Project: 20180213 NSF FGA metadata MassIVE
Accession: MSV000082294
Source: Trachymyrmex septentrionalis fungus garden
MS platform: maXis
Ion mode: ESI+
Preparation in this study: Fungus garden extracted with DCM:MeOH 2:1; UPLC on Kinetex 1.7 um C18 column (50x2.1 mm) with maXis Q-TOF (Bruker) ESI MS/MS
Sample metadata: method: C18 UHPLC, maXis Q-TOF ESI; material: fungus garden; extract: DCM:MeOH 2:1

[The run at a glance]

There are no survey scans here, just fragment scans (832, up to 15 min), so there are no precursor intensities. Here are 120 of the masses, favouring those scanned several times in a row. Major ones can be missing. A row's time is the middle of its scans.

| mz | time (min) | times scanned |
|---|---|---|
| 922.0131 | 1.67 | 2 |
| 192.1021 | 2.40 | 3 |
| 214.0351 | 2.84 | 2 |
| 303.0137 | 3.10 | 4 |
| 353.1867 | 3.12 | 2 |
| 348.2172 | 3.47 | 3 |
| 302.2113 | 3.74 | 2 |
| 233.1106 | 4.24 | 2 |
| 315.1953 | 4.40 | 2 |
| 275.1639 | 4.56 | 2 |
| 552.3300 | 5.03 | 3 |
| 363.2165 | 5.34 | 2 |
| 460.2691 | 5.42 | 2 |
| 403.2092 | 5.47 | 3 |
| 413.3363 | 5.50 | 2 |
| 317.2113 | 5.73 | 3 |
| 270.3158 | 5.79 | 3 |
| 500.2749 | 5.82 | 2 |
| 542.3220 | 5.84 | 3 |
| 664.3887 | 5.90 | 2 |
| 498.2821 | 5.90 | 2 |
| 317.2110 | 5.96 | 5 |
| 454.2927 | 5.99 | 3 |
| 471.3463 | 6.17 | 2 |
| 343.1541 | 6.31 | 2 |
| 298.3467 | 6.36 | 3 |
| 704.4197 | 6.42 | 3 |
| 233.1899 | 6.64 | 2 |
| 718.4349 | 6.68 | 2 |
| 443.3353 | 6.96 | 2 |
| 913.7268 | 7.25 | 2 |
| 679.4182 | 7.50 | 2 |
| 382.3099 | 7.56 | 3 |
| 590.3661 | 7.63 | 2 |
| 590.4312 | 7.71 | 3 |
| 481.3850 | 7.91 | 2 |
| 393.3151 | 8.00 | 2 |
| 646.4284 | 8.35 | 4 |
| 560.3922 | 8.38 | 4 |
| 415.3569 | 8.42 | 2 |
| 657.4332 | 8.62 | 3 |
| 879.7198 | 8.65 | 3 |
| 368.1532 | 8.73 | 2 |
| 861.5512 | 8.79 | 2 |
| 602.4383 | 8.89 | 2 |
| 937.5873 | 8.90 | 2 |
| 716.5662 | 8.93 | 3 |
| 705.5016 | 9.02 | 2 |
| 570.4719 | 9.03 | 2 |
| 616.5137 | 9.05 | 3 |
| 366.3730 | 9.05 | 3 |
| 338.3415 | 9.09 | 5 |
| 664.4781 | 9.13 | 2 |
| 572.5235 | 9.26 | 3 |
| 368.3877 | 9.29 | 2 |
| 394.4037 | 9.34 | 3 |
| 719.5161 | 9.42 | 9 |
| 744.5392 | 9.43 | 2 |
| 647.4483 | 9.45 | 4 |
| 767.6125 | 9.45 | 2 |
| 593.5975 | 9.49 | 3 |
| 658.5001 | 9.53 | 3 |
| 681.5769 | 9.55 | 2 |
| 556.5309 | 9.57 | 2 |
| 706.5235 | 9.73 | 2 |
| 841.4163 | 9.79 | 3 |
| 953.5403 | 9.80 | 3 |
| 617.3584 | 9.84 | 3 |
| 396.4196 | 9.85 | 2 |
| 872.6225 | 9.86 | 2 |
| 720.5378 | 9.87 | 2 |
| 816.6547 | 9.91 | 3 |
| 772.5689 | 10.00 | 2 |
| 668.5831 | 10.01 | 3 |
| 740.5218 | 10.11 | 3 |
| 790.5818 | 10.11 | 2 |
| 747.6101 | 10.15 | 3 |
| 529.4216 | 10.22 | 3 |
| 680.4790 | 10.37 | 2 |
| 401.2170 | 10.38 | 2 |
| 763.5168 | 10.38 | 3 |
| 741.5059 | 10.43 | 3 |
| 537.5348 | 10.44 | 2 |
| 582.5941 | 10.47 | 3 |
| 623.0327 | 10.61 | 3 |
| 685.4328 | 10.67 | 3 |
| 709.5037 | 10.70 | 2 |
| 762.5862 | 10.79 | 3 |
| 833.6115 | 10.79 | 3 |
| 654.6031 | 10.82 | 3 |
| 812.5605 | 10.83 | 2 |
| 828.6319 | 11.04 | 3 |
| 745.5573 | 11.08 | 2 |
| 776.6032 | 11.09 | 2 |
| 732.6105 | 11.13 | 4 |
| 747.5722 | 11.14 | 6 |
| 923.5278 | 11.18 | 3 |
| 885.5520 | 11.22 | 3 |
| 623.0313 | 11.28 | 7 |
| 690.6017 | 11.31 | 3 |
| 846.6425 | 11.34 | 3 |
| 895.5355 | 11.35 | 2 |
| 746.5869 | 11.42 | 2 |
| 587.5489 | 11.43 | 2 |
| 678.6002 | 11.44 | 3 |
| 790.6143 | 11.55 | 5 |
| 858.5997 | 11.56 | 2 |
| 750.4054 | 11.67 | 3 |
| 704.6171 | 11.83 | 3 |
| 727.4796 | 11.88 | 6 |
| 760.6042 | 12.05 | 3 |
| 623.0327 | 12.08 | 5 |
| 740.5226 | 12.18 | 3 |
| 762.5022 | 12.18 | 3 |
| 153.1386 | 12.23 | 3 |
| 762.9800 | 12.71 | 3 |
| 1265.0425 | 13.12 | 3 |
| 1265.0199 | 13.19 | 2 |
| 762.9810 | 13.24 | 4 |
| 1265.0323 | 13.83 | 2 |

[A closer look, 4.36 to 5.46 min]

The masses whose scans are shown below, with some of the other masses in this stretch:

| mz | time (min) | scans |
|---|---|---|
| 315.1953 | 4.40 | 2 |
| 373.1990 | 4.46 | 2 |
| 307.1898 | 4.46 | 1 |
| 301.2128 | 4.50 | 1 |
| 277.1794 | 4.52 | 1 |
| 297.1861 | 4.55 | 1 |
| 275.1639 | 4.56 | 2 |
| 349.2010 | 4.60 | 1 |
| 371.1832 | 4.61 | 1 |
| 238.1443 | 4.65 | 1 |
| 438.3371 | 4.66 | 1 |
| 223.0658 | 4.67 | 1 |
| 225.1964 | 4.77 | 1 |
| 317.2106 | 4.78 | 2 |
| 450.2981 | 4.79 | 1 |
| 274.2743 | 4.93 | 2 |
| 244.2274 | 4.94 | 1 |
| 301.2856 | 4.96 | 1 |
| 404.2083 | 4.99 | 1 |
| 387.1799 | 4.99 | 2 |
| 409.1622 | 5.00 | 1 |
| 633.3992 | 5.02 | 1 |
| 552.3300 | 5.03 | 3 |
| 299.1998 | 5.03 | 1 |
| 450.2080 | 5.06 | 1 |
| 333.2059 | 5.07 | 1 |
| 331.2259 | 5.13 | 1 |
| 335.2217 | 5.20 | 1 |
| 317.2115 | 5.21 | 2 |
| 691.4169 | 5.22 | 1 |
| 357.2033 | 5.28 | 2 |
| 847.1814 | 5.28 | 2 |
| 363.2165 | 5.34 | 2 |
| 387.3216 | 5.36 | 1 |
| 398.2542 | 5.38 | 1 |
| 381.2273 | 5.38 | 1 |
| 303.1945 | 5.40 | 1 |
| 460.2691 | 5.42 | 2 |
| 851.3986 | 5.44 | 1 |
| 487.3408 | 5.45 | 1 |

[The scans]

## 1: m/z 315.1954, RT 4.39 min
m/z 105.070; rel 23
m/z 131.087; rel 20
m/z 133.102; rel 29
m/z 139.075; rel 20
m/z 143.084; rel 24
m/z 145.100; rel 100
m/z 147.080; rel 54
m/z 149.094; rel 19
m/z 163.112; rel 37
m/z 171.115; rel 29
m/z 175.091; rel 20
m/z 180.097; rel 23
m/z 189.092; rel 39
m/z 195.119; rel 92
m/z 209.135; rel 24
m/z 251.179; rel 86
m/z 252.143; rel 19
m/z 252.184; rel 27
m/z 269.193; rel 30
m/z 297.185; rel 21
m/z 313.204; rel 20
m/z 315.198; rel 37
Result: Composition C20H27O3+; not identified further.

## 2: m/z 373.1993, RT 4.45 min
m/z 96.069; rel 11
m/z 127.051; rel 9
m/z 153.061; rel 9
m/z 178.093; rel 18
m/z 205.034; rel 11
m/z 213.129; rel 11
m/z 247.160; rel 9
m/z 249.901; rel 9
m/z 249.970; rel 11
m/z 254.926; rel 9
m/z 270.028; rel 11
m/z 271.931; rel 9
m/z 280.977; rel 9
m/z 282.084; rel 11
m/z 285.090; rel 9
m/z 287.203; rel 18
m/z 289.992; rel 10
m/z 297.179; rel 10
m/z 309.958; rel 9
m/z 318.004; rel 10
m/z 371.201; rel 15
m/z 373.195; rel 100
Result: Composition C20H30NaO5+; not identified further. Another ion of the same compound would help confirm this.

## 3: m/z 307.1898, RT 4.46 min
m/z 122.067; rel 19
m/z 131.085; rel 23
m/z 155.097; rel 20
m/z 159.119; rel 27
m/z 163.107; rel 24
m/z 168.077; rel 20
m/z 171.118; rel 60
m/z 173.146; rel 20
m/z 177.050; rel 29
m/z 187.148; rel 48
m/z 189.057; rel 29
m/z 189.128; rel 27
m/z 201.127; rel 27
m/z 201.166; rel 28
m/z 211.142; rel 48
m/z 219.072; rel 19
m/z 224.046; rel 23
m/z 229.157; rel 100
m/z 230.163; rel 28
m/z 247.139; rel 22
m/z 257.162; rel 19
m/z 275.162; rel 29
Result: Composition C18H27O4+; not identified further. Much of the strong signal is not assigned to this ion.

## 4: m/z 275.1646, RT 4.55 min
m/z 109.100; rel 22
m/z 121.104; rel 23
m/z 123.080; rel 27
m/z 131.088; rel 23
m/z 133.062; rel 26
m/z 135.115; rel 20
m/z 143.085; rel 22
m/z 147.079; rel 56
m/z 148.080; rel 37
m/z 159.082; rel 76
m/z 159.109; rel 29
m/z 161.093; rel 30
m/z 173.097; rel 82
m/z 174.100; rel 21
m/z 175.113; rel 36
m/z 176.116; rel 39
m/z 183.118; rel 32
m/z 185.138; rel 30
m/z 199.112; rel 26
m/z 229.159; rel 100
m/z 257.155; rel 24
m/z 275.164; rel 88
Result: Composition C17H23O3+; not identified further.

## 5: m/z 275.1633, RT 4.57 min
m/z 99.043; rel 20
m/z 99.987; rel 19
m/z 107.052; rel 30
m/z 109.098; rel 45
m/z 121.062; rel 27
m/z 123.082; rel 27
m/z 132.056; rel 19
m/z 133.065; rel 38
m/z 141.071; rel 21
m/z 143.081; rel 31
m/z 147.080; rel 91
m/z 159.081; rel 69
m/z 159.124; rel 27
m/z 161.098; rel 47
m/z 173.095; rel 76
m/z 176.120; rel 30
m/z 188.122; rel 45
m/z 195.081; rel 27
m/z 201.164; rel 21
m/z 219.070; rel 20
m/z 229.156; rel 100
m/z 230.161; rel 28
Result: Losses from the precursor: CH2O2 to 229.156, C2H2O3 to 201.164. Formula candidates: C17H23O3+ 0.82. Under C17H23O3+: fragment formulas: 229.156 C16H21O+, 201.164 C15H21+, 195.081 C14H11O+, 173.095 C12H13O+, 159.081 C11H11O+, 147.080 C10H11O+, 133.065 C9H9O+, 99.043 C5H7O2+. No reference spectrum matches.

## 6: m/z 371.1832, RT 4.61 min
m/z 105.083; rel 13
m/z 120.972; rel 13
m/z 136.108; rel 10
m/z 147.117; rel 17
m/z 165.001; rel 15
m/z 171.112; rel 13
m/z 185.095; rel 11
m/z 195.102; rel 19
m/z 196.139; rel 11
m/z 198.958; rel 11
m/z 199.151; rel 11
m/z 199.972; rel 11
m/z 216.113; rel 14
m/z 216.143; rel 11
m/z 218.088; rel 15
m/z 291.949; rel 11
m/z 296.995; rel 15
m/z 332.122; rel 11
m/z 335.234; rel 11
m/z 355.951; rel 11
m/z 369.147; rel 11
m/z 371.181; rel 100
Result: Tentative composition C20H28NaO5+. Another ion of the same compound would help confirm this. Much of the strong signal is not assigned to this ion.

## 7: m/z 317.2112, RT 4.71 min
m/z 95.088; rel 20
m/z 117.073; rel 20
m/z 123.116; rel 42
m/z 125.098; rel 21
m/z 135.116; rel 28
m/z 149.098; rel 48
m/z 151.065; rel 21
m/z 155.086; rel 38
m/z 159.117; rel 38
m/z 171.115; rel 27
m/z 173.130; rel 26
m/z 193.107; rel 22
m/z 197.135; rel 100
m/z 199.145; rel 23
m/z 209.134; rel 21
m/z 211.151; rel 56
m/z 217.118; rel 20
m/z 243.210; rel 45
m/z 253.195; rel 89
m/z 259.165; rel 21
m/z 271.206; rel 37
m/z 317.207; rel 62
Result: Composition C20H29O3+; not identified further.

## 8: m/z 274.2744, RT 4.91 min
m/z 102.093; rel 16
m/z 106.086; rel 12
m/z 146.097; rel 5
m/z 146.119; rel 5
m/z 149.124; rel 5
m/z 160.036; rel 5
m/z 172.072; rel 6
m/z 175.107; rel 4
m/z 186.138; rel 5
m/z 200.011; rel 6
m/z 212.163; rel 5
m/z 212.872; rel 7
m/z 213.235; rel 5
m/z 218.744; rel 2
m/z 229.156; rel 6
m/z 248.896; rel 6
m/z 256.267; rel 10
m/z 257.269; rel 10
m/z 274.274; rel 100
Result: Tentative composition C16H36NO2+.

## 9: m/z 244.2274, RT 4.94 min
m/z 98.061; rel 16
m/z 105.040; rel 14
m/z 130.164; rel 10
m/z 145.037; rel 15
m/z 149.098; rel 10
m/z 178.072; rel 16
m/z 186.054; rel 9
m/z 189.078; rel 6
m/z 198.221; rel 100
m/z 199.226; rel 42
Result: Composition C14H30NO2+; not identified further. Confidence 0.96. Class: Carboxylic acids and derivatives.
Candidates for C14H29NO2 [M+H]+, with the chance of each: 2-(7-methyloctylamino)pentanoic acid, CCCC(NCCCCCCC(C)C)C(=O)O, p=0.20; 3-methyl-2-(7-methyloctylamino)butanoic acid, CC(C)CCCCCCNC(C(=O)O)C(C)C, p=0.09; 2-(decylamino)butanoic acid, CCCCCCCCCCNC(CC)C(=O)O, p=0.05; 3-methyl-2-(nonylamino)butanoic acid, CCCCCCCCCNC(C(=O)O)C(C)C, p=0.04; other, p=0.62
Peak assignments: 198.221 = C13H28N+ (loss of CH2O2); 98.061 = C5H8NO+

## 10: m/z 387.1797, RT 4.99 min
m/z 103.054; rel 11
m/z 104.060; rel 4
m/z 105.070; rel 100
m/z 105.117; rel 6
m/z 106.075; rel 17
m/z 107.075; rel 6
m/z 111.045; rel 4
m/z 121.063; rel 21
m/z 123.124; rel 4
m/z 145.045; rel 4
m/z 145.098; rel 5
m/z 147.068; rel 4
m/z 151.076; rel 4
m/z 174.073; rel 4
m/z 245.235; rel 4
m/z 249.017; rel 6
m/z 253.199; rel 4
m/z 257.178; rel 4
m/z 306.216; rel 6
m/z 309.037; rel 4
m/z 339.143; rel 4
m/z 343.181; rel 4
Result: Ion C22H27O6+, likely [M+H]+ of C22H26O6; structure open. Confidence 0.78.
Candidates for C22H26O6 [M+H]+, with the chance of each: Cc1ccc(C2OC3COC(c4ccc(C)cc4)OC3C(C(O)CO)O2)cc1, p=0.48; Cc1ccc(C2OC3COC(c4ccccc4C)OC3C(C(O)CO)O2)cc1, p=0.04; other, p=0.48
Peak assignments: 151.076 = C9H11O2+; 121.063 = C8H9O+; 105.070 = C8H9+; 103.054 = C8H7+

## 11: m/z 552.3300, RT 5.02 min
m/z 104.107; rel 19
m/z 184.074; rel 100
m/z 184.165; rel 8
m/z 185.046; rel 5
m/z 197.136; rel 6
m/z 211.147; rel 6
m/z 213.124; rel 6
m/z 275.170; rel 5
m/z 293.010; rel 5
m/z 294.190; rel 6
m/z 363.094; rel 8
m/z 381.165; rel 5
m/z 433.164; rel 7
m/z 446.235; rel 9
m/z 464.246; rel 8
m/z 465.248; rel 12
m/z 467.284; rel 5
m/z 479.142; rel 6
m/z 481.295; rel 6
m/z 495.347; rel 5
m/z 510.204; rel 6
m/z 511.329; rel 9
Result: Composition C26H51NO9P+; not identified further. A better scan would help confirm this. Confidence 0.95.
Peak assignments: 381.165 = C16H30O8P+ (loss of C10H21NO); 294.190 = C13H28NO6+; 213.124 = C8H22O4P+; 211.147 = C16H19+; 104.107 = C5H14NO+

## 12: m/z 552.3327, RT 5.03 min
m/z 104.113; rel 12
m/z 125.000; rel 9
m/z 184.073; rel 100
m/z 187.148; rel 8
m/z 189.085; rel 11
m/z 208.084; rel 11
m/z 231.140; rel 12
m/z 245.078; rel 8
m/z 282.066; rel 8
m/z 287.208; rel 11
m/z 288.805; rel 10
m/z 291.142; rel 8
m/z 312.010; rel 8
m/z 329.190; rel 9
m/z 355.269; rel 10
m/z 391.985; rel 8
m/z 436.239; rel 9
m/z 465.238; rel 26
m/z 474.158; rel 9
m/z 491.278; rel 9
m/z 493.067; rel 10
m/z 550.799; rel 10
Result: Composition C26H51NO9P+; not identified further. A better scan would help confirm this. Confidence 0.92.
Peak assignments: 491.278 = C24H44O8P+ (loss of C2H7NO); 245.078 = C7H18O7P+; 187.148 = C14H19+; 184.073 = C5H15NO4P+; 125.000 = C2H6O4P+

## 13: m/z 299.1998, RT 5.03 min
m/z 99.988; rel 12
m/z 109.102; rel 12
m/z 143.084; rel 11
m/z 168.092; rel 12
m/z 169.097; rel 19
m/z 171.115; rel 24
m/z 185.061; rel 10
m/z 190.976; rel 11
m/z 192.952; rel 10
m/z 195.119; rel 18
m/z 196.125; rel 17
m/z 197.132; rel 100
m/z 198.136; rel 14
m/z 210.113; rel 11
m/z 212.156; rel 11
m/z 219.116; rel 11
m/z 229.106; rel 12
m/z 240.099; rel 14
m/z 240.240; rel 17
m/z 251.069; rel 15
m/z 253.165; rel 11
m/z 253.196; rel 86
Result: Composition C20H27O2+; not identified further. Confidence 0.97.
Candidates, with the chance of each: CC(C)c1ccc2c(c1)C=CC1C(C)(C(=O)O)CCCC21C as [M+H]+, p=0.09; CC(C)c1ccc2c(c1)C(O)CC1C(C)(C(=O)O)CCCC21C as [M+H-H2O]+, p=0.07; CC(C)c1ccc2c(c1)CC1OC(=O)C3(C)CCCC2(C)C13 as [M+H]+, p=0.06; other, p=0.78
Peak assignments: 253.196 = C19H25+ (loss of CH2O2); 219.116 = C17H15+; 197.132 = C15H17+ (loss of C5H10O2); 143.084 = C11H11+ (loss of C9H16O2); 109.102 = C8H13+ (loss of C12H14O2)

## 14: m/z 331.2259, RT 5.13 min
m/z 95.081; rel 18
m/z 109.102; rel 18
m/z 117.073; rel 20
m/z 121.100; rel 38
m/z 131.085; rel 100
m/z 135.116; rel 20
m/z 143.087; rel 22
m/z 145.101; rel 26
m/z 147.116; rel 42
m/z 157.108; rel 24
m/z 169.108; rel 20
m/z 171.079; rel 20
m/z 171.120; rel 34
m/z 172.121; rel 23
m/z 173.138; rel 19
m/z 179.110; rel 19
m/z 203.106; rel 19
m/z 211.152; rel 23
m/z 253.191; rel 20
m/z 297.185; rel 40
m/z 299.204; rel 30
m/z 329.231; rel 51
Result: Composition C21H31O3+; not identified further. Much of the strong signal is not assigned to this ion.

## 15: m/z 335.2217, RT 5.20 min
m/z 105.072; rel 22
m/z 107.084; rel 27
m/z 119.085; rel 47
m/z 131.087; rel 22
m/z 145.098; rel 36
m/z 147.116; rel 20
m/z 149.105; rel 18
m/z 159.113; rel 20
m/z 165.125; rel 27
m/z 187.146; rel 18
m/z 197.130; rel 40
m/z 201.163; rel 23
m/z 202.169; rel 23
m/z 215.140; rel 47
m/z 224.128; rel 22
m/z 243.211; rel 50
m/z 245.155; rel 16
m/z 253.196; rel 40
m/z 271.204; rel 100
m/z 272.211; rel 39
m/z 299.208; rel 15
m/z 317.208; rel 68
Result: Ion C20H31O4+, likely [M+H]+ of C20H30O4; structure open.

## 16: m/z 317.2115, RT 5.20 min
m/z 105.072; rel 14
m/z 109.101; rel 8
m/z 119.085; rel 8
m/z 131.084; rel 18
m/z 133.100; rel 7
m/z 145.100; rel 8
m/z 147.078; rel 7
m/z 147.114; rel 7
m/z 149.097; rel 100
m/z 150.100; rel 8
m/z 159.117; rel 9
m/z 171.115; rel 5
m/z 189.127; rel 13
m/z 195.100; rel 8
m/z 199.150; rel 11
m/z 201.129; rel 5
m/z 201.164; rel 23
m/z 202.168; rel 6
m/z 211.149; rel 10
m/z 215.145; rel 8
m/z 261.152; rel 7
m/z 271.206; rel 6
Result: Elutes with scan 15, and together they fit one molecule, C20H30O4, as [M+H]+ there and [M+H-H2O]+ here. The ion is then C20H29O3+.

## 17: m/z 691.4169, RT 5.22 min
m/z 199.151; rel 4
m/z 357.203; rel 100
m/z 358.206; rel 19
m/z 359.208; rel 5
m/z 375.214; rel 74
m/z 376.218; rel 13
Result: Appears at about the same time as scan 15, and the two masses fit one molecule, C20H30O4, as [M+H]+ there and [2M+Na]+ here. The ion is then C40H60NaO8+.

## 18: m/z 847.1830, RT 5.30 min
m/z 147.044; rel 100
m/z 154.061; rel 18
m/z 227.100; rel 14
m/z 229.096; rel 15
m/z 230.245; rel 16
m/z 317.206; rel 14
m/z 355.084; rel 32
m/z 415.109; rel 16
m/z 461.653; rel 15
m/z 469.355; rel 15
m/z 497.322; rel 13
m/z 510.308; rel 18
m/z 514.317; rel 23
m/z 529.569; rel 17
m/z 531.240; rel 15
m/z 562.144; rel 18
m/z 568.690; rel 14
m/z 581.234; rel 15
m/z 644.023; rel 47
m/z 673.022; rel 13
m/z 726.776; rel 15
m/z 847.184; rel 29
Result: Composition C43H36NaO17+; not identified further. A better scan would help confirm this.

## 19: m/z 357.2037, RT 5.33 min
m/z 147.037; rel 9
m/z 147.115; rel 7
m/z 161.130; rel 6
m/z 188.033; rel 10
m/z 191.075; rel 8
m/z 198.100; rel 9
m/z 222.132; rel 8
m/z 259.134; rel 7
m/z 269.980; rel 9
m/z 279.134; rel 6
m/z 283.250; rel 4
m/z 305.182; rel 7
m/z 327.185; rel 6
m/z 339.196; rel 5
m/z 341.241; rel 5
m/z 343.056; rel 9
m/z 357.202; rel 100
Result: Comes out with scan 15, and the two masses fit one molecule, C20H30O4, as [M+H]+ there and [M+Na]+ here. The ion is then C20H30NaO4+.

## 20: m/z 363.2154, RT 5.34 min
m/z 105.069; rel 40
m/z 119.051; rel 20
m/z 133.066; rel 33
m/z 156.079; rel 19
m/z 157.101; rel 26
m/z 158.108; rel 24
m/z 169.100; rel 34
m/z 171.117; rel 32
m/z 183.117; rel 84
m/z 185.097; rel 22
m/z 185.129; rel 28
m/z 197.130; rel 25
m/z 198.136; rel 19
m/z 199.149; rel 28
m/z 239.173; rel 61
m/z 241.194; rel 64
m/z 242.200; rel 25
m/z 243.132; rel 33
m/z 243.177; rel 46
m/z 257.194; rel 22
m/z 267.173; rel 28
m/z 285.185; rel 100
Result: Ion C21H31O5+, likely [M+H]+ of C21H30O5; structure open. Confidence 0.82.
Peak assignments: 285.185 = C19H25O2+ (loss of C2H6O3); 267.173 = C19H23O+; 241.194 = C18H25+ (loss of C3H6O5); 199.149 = C15H19+ (loss of C6H12O5); 185.097 = C13H13O+ (loss of C8H18O4); 183.117 = C14H15+ (loss of C7H16O5); 171.117 = C13H15+ (loss of C8H16O5); 169.100 = C13H13+ (loss of C8H18O5); 157.101 = C12H13+; 133.066 = C9H9O+; 105.069 = C8H9+

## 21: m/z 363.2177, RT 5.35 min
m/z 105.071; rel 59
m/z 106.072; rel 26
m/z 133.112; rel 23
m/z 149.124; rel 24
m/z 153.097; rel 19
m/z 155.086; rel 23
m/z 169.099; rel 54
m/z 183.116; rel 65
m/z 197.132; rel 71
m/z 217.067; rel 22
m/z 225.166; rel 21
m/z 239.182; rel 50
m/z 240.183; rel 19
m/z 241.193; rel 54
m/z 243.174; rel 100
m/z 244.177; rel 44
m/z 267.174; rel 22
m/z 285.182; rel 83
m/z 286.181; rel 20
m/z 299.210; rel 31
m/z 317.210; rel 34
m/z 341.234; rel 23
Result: Ion C21H31O5+, likely [M+H]+ of C21H30O5; structure open. Confidence 0.82.
Peak assignments: 317.210 = C20H29O3+ (loss of CH2O2); 285.182 = C19H25O2+ (loss of C2H6O3); 267.174 = C19H23O+; 243.174 = C17H23O+ (loss of C4H8O4); 241.193 = C18H25+ (loss of C3H6O5); 197.132 = C15H17+ (loss of C6H14O5); 183.116 = C14H15+ (loss of C7H16O5); 169.099 = C13H13+ (loss of C8H18O5); 155.086 = C12H11+; 105.071 = C8H9+

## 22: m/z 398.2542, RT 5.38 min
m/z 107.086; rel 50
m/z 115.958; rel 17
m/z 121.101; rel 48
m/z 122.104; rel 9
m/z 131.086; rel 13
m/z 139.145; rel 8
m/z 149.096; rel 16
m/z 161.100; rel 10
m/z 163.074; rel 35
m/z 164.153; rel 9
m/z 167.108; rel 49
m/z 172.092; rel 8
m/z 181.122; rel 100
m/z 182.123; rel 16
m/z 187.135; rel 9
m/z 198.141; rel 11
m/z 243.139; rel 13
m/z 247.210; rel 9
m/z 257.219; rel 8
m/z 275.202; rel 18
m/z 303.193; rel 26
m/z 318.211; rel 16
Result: Tentative composition C21H36NO6+. Confidence 0.60.
Peak assignments: 303.193 = C19H27O3+; 275.202 = C18H27O2+ (loss of C3H9NO4); 181.122 = C11H17O2+; 163.074 = C10H11O2+; 149.096 = C10H13O+; 131.086 = C10H11+; 121.101 = C9H13+; 107.086 = C8H11+

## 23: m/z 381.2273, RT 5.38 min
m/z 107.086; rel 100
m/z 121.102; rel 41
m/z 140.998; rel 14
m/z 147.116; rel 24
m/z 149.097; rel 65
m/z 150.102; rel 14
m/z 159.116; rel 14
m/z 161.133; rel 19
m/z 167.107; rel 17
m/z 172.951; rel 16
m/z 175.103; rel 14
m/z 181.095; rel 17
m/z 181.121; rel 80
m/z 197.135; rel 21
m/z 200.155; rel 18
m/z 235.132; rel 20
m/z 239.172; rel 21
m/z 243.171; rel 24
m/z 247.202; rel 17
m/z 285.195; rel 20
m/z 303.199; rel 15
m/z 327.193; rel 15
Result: Tentative composition C21H33O6+. Another ion of the same compound would help confirm this. Confidence 0.79.
Peak assignments: 327.193 = C21H27O3+ (loss of 3 H2O); 235.132 = C14H19O3+ (loss of C7H14O3); 181.121 = C11H17O2+; 167.107 = C10H15O2+; 161.133 = C12H17+; 159.116 = C12H15+; 149.097 = C10H13O+; 147.116 = C11H15+; 121.102 = C9H13+; 107.086 = C8H11+

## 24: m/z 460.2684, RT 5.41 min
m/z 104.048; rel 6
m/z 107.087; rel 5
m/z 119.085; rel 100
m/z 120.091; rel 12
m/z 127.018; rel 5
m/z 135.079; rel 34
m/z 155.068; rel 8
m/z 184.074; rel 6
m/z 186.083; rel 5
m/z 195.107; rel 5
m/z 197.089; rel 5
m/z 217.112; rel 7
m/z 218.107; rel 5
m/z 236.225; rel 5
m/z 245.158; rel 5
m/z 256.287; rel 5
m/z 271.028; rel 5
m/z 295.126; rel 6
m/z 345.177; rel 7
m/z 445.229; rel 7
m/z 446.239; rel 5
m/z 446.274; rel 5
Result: Composition C26H38NO6+; not identified further. Confidence 0.98.
Peak assignments: 135.079 = C9H11O+; 119.085 = C9H11+

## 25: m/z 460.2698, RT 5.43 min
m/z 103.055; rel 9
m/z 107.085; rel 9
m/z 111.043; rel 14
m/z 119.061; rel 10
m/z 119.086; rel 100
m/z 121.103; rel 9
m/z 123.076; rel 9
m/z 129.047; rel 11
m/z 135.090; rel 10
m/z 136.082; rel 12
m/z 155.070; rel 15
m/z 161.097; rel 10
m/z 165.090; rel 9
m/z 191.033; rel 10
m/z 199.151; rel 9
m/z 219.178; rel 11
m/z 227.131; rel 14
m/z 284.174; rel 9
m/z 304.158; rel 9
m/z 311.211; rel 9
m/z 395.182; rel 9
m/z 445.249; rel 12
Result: Composition C26H38NO6+; not identified further. A better scan would help confirm this. Confidence 0.97.
Peak assignments: 191.033 = C10H7O4+; 165.090 = C10H13O2+; 161.097 = C11H13O+; 155.070 = C8H11O3+; 119.086 = C9H11+; 111.043 = C6H7O2+; 107.085 = C8H11+

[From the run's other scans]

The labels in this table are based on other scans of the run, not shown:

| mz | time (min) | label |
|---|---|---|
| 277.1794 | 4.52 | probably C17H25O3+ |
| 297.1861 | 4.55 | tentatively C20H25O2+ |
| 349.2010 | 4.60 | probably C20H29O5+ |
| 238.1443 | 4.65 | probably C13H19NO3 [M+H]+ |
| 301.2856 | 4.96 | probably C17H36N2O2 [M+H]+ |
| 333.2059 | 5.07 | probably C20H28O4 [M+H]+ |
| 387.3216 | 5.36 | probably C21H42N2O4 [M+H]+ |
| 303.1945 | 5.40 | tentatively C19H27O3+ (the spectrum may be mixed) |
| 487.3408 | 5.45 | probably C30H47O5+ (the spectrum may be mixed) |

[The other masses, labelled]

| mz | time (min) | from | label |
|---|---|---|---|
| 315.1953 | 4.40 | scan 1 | probably C20H27O3+ |
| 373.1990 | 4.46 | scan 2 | probably C20H30NaO5+ |
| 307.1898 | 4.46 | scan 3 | probably C18H27O4+ (the spectrum may be mixed) |
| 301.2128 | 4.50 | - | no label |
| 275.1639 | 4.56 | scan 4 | probably C17H23O3+ |
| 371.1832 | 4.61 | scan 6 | tentatively C20H28NaO5+ (the spectrum may be mixed) |
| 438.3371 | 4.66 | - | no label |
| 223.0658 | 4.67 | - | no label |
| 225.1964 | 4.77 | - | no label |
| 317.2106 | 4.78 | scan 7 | probably C20H29O3+ |
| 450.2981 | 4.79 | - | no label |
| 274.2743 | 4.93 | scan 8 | tentatively C16H36NO2+ |
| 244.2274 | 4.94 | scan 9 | C14H30NO2+ |
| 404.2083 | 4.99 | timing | probably [M+NH4]+ of the molecule that gives 387.1799 (C22H26O6) |
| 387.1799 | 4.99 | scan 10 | probably C22H26O6 [M+H]+ |
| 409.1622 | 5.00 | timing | probably [M+Na]+ of the molecule that gives 387.1799 (C22H26O6) |
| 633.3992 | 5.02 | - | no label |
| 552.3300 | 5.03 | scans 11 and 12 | probably C26H51NO9P+ |
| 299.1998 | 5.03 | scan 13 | C20H27O2+ |
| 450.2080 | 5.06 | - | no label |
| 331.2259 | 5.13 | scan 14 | probably C21H31O3+ (the spectrum may be mixed) |
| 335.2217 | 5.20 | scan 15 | probably C20H30O4 [M+H]+ |
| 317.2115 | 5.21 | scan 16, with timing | probably [M+H-H2O]+ of the molecule that gives 335.2217 (C20H30O4) |
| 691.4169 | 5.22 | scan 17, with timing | probably [2M+Na]+ of the molecule that gives 335.2217 (C20H30O4) |
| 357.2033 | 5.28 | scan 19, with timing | probably [M+Na]+ of the molecule that gives 335.2217 (C20H30O4) |
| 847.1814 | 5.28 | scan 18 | probably C43H36NaO17+ |
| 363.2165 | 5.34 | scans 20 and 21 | probably C21H30O5 [M+H]+ |
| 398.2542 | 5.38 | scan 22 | tentatively C21H36NO6+ |
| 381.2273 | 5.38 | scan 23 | tentatively C21H33O6+ |
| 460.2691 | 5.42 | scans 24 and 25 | C26H38NO6+ |
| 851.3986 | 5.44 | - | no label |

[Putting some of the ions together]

- At 4.99 min, 3 masses probably come from one molecule, C22H26O6: 387.1799 [M+H]+, 409.1622 [M+Na]+ and 404.2083 [M+NH4]+.
- At 5.20 min, 4 masses probably come from one molecule, C20H30O4: 335.2217 [M+H]+, 357.2033 [M+Na]+, 317.2115 [M+H-H2O]+ and 691.4169 [2M+Na]+.